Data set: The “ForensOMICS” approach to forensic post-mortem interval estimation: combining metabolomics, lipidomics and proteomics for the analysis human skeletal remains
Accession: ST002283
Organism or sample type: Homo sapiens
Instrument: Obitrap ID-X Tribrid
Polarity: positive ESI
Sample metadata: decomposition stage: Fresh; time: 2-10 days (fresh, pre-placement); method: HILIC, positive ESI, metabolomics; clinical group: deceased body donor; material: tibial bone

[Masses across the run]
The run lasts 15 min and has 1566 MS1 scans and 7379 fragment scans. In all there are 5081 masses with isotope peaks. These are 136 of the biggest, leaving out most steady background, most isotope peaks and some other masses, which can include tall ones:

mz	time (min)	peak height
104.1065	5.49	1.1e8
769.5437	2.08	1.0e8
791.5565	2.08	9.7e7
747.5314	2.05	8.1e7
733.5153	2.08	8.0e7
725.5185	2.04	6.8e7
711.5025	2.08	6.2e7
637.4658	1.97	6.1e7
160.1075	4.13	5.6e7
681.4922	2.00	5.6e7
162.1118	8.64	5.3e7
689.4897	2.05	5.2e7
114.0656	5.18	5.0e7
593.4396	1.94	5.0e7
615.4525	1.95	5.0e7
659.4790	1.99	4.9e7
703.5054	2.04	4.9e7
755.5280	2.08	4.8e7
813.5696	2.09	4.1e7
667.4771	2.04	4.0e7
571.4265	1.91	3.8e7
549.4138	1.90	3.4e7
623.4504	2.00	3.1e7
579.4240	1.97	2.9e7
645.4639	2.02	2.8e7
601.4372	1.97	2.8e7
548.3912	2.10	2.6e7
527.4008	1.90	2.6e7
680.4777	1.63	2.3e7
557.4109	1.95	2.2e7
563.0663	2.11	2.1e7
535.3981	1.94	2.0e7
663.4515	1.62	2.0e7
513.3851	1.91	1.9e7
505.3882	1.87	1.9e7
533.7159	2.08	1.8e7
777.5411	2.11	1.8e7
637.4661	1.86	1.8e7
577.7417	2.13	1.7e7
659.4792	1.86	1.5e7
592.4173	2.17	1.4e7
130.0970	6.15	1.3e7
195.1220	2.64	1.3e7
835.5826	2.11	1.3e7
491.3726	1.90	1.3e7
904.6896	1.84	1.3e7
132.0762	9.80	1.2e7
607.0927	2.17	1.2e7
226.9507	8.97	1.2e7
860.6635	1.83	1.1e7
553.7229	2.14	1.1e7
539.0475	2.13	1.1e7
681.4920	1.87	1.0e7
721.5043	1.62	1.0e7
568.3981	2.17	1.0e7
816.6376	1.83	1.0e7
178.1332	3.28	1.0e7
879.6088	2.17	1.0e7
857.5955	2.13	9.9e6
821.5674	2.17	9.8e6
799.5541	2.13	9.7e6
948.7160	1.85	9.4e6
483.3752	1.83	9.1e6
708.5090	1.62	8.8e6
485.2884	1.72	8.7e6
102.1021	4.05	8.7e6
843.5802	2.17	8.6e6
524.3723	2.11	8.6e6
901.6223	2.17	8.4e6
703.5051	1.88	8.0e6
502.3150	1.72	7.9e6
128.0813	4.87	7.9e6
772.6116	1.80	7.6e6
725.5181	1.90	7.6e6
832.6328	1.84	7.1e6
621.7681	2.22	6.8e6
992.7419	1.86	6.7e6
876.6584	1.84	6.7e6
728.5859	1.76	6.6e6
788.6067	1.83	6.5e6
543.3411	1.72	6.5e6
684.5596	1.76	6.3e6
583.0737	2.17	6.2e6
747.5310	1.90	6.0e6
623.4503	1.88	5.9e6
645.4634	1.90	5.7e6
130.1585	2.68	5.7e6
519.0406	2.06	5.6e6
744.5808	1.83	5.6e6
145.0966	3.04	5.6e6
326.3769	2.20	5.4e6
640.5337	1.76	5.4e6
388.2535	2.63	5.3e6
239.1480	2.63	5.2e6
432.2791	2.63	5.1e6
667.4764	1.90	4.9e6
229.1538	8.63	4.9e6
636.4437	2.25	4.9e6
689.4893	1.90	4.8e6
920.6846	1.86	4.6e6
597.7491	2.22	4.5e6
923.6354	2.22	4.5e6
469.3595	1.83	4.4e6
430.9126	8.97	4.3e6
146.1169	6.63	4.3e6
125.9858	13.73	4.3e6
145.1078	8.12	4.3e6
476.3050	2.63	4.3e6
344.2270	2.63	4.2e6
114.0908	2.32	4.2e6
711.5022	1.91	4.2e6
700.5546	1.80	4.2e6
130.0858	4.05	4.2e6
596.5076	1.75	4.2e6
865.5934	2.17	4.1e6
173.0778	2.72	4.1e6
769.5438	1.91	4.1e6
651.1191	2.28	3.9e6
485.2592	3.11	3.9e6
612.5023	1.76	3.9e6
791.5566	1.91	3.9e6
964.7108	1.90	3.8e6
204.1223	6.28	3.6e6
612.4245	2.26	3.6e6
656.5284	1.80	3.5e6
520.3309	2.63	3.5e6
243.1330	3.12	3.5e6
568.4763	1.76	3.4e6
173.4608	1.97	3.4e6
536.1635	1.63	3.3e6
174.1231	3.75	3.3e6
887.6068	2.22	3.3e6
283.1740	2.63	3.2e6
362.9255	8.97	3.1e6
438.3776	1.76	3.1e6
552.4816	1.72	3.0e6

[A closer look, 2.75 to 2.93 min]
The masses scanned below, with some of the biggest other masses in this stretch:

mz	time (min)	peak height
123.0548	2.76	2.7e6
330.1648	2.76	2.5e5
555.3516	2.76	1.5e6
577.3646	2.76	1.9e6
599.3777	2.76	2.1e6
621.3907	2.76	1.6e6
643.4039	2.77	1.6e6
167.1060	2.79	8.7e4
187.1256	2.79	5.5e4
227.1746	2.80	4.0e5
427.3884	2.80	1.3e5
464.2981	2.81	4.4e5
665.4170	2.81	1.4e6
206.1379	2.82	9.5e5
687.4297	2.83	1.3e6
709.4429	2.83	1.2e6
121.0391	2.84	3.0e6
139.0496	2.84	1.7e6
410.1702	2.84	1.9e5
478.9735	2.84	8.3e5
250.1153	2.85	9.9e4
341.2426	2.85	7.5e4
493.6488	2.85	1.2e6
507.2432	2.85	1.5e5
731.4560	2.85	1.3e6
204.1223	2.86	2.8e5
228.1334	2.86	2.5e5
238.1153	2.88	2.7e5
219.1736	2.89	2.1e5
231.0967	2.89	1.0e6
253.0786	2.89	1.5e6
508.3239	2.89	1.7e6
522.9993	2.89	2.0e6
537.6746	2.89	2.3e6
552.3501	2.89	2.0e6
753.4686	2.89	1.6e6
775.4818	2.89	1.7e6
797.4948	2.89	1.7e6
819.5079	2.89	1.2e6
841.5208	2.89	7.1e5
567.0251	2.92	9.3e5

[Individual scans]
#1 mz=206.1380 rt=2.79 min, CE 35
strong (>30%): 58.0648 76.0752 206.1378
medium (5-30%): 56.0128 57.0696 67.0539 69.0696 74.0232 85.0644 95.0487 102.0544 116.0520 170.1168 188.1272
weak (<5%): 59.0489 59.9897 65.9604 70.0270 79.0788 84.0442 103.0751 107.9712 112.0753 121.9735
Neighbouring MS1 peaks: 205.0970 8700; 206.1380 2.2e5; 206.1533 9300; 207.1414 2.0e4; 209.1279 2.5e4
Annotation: [M+H]+, C9H19NO4, CC(C)(CO)C(O)C(=O)NCCCO, Dexpanthenol [level 2].
Annotated peaks:
- 56.0128 C2H2NO+
- 57.0696 C4H9+
- 58.0648 C3H8N+
- 59.0489 C3H7O+
- 67.0539 C5H7+
- 69.0696 C5H9+
- 74.0232 C2H4NO2+
- 76.0752 C3H10NO+
- 84.0442 C4H6NO+
- 85.0644 C5H9O+
- 95.0487 C6H7O+
- 102.0544 C4H8NO2+ (piece *C(=O)NCCCO)
- 103.0751 C5H11O2+ (piece *C(O)C(C)(C)CO)
- 170.1168 C9H16NO2+
- 188.1272 C9H18NO3+
- 206.1378 C9H20NO4+ precursor

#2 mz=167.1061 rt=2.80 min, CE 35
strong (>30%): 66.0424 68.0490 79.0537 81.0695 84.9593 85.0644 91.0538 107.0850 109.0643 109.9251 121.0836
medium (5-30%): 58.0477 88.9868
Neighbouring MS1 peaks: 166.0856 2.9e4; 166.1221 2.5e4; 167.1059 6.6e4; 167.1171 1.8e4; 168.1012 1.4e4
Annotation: Composition C10H15O2+; not identified further.
Annotated peaks:
- 79.0537 C6H7+
- 81.0695 C6H9+
- 85.0644 C5H9O+
- 91.0538 C7H7+
- 107.0850 C8H11+
- 109.0643 C7H9O+

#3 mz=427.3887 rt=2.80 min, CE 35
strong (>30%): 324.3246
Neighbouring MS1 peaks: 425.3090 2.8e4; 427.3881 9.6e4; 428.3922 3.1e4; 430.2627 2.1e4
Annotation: [M+H]+ of C25H50N2O3; a weak lead is carboxymethyl-dimethyl-[3-(octadecanoylamino)propyl]azanium, CCCCCCCCCCCCCCCCCC(=O)NCCC[N+](C)(C)CC(=O)[O-] or something close to it.
Annotated peaks:
- 324.3246 C21H42NO+

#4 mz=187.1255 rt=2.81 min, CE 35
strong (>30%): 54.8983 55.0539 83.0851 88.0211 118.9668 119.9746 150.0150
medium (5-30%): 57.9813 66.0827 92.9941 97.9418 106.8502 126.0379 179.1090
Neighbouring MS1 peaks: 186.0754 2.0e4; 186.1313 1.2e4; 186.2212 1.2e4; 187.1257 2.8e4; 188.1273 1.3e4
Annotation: Formula: undetermined. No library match.

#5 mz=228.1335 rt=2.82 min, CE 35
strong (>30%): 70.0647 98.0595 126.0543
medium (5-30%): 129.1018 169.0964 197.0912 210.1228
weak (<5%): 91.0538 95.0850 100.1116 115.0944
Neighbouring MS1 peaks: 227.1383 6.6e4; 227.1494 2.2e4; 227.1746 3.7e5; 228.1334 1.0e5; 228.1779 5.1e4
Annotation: Likely formula C10H17N3O3 ([M+H]+, ion C10H18N3O3+). Class: Carboxylic acids and derivatives. The spectrum may be mixed.
Annotated peaks:
- 70.0647 C4H8N+
- 98.0595 C5H8NO+
- 126.0543 C6H8NO2+
- 129.1018 C6H13N2O+
- 169.0964 C8H13N2O2+
- 197.0912 C9H13N2O3+
- 210.1228 C10H16N3O2+
Candidates for C10H17N3O3 [M+H]+, with the chance of each:
- CNC(=O)C(C)NC(=O)C1CCCN1C=O (in silico): 20%
- other: 80%

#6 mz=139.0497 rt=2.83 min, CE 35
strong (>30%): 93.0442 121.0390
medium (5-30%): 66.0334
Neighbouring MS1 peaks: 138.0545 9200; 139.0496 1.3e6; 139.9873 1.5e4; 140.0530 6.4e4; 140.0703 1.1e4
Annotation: Likely formula C6H6N2O2 ([M+H]+, ion C6H7N2O2+).
Annotated peaks:
- 66.0334 C4H4N+
- 93.0442 C5H5N2+
- 121.0390 C6H5N2O+
Candidates for C6H6N2O2 [M+H]+, with the chance of each:
- Urocanic acid, O=C(O)C=Cc1cnc[nH]1: 24%
- 2-aminonicotinic acid, Nc1ncccc1C(=O)O: 9%
- other: 67%

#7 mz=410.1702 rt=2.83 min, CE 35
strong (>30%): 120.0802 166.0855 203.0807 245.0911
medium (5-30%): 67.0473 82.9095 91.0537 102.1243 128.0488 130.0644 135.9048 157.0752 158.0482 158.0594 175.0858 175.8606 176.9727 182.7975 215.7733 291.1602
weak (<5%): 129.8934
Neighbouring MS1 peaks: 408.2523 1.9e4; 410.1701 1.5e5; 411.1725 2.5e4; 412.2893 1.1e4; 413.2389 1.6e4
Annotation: Likely formula C22H23N3O5 ([M+H]+, ion C22H24N3O5+). Class: Carboxylic acids and derivatives.
Annotated peaks:
- 91.0537 C7H7+
- 120.0802 C8H10N+
- 128.0488 C9H6N+
- 130.0644 C9H8N+
- 157.0752 C10H9N2+
- 158.0594 C10H8NO+
- 166.0855 C9H12NO2+
- 175.0858 C10H11N2O+
- 203.0807 C11H11N2O2+
- 245.0911 C13H13N2O3+
Candidates for C22H23N3O5 [M+H]+, with the chance of each:
- O=C(CC1NC(=O)C(Cc2ccccc2)NC1=O)NC(Cc1ccccc1)C(=O)O (in silico): 17%
- other: 83%

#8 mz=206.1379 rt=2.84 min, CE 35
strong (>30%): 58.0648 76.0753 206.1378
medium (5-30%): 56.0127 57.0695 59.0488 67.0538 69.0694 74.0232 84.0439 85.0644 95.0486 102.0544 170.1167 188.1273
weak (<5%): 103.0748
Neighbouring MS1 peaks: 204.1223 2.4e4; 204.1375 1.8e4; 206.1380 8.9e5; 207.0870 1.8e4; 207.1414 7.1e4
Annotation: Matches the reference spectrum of Dexpanthenol. Formula C9H19NO4, ion [M+H]+, structure CC(C)(CO)C(O)C(=O)NCCCO.
Annotated peaks:
- 56.0127 C2H2NO+
- 57.0695 C4H9+
- 58.0648 C3H8N+
- 59.0488 C3H7O+
- 67.0538 C5H7+
- 69.0694 C5H9+
- 74.0232 C2H4NO2+
- 76.0753 C3H10NO+
- 84.0439 C4H6NO+
- 85.0644 C5H9O+
- 95.0486 C6H7O+
- 102.0544 C4H8NO2+ (piece *C(=O)NCCCO)
- 103.0748 C5H11O2+ (piece *C(O)C(C)(C)CO)
- 170.1167 C9H16NO2+
- 188.1273 C9H18NO3+
- 206.1378 C9H20NO4+ precursor

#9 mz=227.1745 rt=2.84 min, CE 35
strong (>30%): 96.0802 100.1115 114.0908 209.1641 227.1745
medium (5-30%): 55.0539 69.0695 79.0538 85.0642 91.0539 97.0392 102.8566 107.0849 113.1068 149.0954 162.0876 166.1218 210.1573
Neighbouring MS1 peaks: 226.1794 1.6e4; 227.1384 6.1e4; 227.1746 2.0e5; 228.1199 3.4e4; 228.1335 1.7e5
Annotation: Composition C12H23N2O2+; not identified further.
Annotated peaks:
- 55.0539 C4H7+
- 69.0695 C5H9+
- 79.0538 C6H7+
- 85.0642 C5H9O+
- 91.0539 C7H7+
- 96.0802 C6H10N+
- 97.0392 C4H5N2O+
- 100.1115 C6H14N+
- 107.0849 C8H11+
- 113.1068 C6H13N2+
- 114.0908 C6H12NO+
- 149.0954 C10H13O+
- 166.1218 C10H16NO+
- 209.1641 C12H21N2O+
- 227.1745 C12H23N2O2+ precursor

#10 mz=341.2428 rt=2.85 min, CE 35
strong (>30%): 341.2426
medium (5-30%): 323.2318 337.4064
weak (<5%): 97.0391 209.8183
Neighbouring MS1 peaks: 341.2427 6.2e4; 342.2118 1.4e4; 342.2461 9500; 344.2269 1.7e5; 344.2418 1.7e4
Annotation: Ion formula probably C18H33N2O4+. Another ion of the same compound would help confirm this.
Annotated peaks:
- 97.0391 C4H5N2O+
- 323.2318 C18H31N2O3+
- 341.2426 C18H33N2O4+ precursor

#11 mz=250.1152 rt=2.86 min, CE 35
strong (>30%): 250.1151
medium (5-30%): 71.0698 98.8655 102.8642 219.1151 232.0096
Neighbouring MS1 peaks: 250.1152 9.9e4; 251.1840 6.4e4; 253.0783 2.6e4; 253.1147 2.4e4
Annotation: Elutes with scan 5, and together they fit one molecule, C10H17N3O3, as [M+H]+ there and [M+Na]+ here. The ion is then C10H17N3NaO3+.

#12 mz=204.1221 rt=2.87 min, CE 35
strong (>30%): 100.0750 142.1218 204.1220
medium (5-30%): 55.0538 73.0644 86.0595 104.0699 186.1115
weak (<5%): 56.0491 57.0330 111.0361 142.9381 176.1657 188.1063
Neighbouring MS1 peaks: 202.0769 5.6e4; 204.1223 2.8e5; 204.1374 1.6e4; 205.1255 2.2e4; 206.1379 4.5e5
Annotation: Composition C9H18NO4+; not identified further.
Annotated peaks:
- 55.0538 C4H7+
- 56.0491 C3H6N+
- 57.0330 C3H5O+
- 73.0644 C4H9O+
- 86.0595 C4H8NO+
- 100.0750 C5H10NO+
- 104.0699 C4H10NO2+
- 142.1218 C8H16NO+
- 186.1115 C9H16NO3+
- 204.1220 C9H18NO4+ precursor

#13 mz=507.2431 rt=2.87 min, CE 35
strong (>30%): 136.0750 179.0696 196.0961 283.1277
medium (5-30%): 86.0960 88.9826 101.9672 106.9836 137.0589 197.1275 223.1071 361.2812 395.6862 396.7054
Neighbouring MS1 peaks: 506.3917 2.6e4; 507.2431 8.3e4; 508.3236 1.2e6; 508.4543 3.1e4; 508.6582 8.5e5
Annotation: Likely formula C24H34N4O8 ([M+H]+, ion C24H35N4O8+).
Annotated peaks:
- 86.0960 C5H12N+
- 136.0750 C8H10NO+
- 137.0589 C8H9O2+
- 179.0696 C10H11O3+
- 196.0961 C10H14NO3+
- 197.1275 C10H17N2O2+
- 223.1071 C11H15N2O3+
- 283.1277 C13H19N2O5+
Candidates for C24H34N4O8 [M+H]+, with the chance of each:
- COC(=O)C(Cc1ccc(O)cc1)NC(=O)C(CO)NC(=O)C(CC(C)C)NC(=O)C1CCC(=O)N1 (in silico): 7%
- CCC(C)C(NC(=O)C1CCC(=O)N1)C(=O)NC(CO)C(=O)NC(Cc1ccc(O)cc1)C(=O)OC (in silico): 4%
- other: 89%

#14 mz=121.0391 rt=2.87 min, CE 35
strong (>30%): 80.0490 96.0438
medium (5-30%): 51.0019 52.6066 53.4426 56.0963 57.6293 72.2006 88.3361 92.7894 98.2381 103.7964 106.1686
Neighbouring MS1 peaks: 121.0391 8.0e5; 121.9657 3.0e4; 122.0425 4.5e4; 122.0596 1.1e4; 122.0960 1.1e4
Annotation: Elutes with scan 6, and the two masses fit one molecule, C6H6N2O2, as [M+H]+ there and [M+H-H2O]+ here. So this ion is probably C6H5N2O+.

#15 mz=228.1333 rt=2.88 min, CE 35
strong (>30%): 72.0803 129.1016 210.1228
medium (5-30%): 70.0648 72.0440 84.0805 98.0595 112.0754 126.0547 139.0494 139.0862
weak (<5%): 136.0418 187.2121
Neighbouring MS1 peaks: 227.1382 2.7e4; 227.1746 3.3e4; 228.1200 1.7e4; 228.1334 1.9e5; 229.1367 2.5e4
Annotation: Likely formula C10H17N3O3 ([M+H]+, ion C10H18N3O3+).
Annotated peaks:
- 70.0648 C4H8N+
- 72.0440 C3H6NO+
- 72.0803 C4H10N+
- 84.0805 C5H10N+
- 98.0595 C5H8NO+
- 112.0754 C6H10NO+
- 126.0547 C6H8NO2+
- 129.1016 C6H13N2O+
- 139.0494 C6H7N2O2+
- 139.0862 C7H11N2O+
- 210.1228 C10H16N3O2+

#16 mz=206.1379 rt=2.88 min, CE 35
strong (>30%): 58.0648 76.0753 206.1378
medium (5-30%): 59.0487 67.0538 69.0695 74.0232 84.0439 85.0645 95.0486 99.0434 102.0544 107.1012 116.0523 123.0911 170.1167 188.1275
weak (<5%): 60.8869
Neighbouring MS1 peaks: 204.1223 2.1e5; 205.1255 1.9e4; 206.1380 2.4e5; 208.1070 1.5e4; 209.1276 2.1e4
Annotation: Dexpanthenol, C9H19NO4, [M+H]+, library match (level 2). SMILES CC(C)(CO)C(O)C(=O)NCCCO.
Annotated peaks:
- 58.0648 C3H8N+
- 59.0487 C3H7O+
- 67.0538 C5H7+
- 69.0695 C5H9+
- 74.0232 C2H4NO2+
- 76.0753 C3H10NO+
- 84.0439 C4H6NO+
- 85.0645 C5H9O+
- 95.0486 C6H7O+
- 102.0544 C4H8NO2+ (piece *C(=O)NCCCO)
- 170.1167 C9H16NO2+
- 188.1275 C9H18NO3+
- 206.1378 C9H20NO4+ precursor

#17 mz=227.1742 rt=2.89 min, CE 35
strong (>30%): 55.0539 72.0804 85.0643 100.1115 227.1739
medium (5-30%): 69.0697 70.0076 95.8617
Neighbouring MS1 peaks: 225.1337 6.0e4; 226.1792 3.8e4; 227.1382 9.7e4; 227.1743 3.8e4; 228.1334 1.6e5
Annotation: Composition C12H23N2O2+; not identified further. Class: Carboxylic acids and derivatives.
Annotated peaks:
- 55.0539 C4H7+
- 69.0697 C5H9+
- 72.0804 C4H10N+
- 85.0643 C5H9O+
- 100.1115 C6H14N+
- 227.1739 C12H23N2O2+ precursor

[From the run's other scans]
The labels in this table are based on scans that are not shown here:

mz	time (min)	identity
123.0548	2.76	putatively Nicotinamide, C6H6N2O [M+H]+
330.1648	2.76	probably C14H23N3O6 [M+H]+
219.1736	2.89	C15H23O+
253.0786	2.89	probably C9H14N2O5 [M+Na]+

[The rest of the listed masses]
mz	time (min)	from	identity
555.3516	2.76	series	likely an ethoxylated polymer, in a series 44.026 Da apart in neutral mass
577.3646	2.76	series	likely an ethoxylated polymer, in a series 44.026 Da apart in neutral mass
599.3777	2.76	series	likely an ethoxylated polymer, in a series 44.026 Da apart in neutral mass
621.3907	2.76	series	likely an ethoxylated polymer, in a series 44.026 Da apart in neutral mass
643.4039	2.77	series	likely an ethoxylated polymer, in a series 44.026 Da apart in neutral mass
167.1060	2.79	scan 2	C10H15O2+
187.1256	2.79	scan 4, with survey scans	probably an isotope peak of 185.1278
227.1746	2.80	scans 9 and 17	C12H23N2O2+
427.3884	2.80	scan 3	tentatively carboxymethyl-dimethyl-[3-(octadecanoylamino)propyl]azanium or an isomer, C25H50N2O3 [M+H]+, usually a lab contaminant
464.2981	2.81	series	likely an ethoxylated polymer, in a series 44.026 Da apart in neutral mass
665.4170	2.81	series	likely an ethoxylated polymer, in a series 44.026 Da apart in neutral mass
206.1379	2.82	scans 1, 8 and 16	putatively Dexpanthenol, C9H19NO4 [M+H]+
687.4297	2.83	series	likely an ethoxylated polymer, in a series 44.026 Da apart in neutral mass
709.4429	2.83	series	likely an ethoxylated polymer, in a series 44.026 Da apart in neutral mass
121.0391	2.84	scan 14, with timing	probably [M+H-H2O]+ of the molecule that gives 139.0496 (C6H6N2O2)
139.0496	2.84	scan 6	probably C6H6N2O2 [M+H]+
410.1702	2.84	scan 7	probably C22H23N3O5 [M+H]+
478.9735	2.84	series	likely an ethoxylated polymer, in a series 44.026 Da apart in neutral mass
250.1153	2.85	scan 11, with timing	probably [M+Na]+ of the molecule that gives 228.1334 (C10H17N3O3)
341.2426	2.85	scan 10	tentatively C18H33N2O4+
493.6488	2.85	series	likely an ethoxylated polymer, in a series 44.026 Da apart in neutral mass
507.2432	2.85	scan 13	probably C24H34N4O8 [M+H]+
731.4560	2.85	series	likely an ethoxylated polymer, in a series 44.026 Da apart in neutral mass
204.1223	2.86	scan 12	C9H18NO4+
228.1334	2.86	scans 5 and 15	probably C10H17N3O3 [M+H]+ (the spectrum may be mixed)
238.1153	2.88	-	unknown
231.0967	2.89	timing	probably [M+H]+ of the molecule that gives 253.0786 (C9H14N2O5)
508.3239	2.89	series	likely an ethoxylated polymer, in a series 44.026 Da apart in neutral mass
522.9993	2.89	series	likely an ethoxylated polymer, in a series 44.026 Da apart in neutral mass
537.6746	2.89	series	likely an ethoxylated polymer, in a series 44.026 Da apart in neutral mass
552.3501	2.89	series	likely an ethoxylated polymer, in a series 44.026 Da apart in neutral mass
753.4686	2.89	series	likely an ethoxylated polymer, in a series 44.026 Da apart in neutral mass
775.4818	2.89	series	likely an ethoxylated polymer, in a series 44.026 Da apart in neutral mass
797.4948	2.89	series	likely an ethoxylated polymer, in a series 44.026 Da apart in neutral mass
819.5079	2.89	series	likely an ethoxylated polymer, in a series 44.026 Da apart in neutral mass
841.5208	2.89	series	likely an ethoxylated polymer, in a series 44.026 Da apart in neutral mass
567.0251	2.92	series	likely an ethoxylated polymer, in a series 44.026 Da apart in neutral mass

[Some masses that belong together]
- At 2.84 min, 2 masses probably come from one molecule, C6H6N2O2: 139.0496 [M+H]+ and 121.0391 [M+H-H2O]+.
- At 2.86 min, 2 masses probably come from one molecule, C10H17N3O3: 228.1334 [M+H]+ and 250.1153 [M+Na]+.
- At 2.89 min, 2 masses probably come from one molecule, C9H14N2O5: 253.0786 [M+Na]+ and 231.0967 [M+H]+.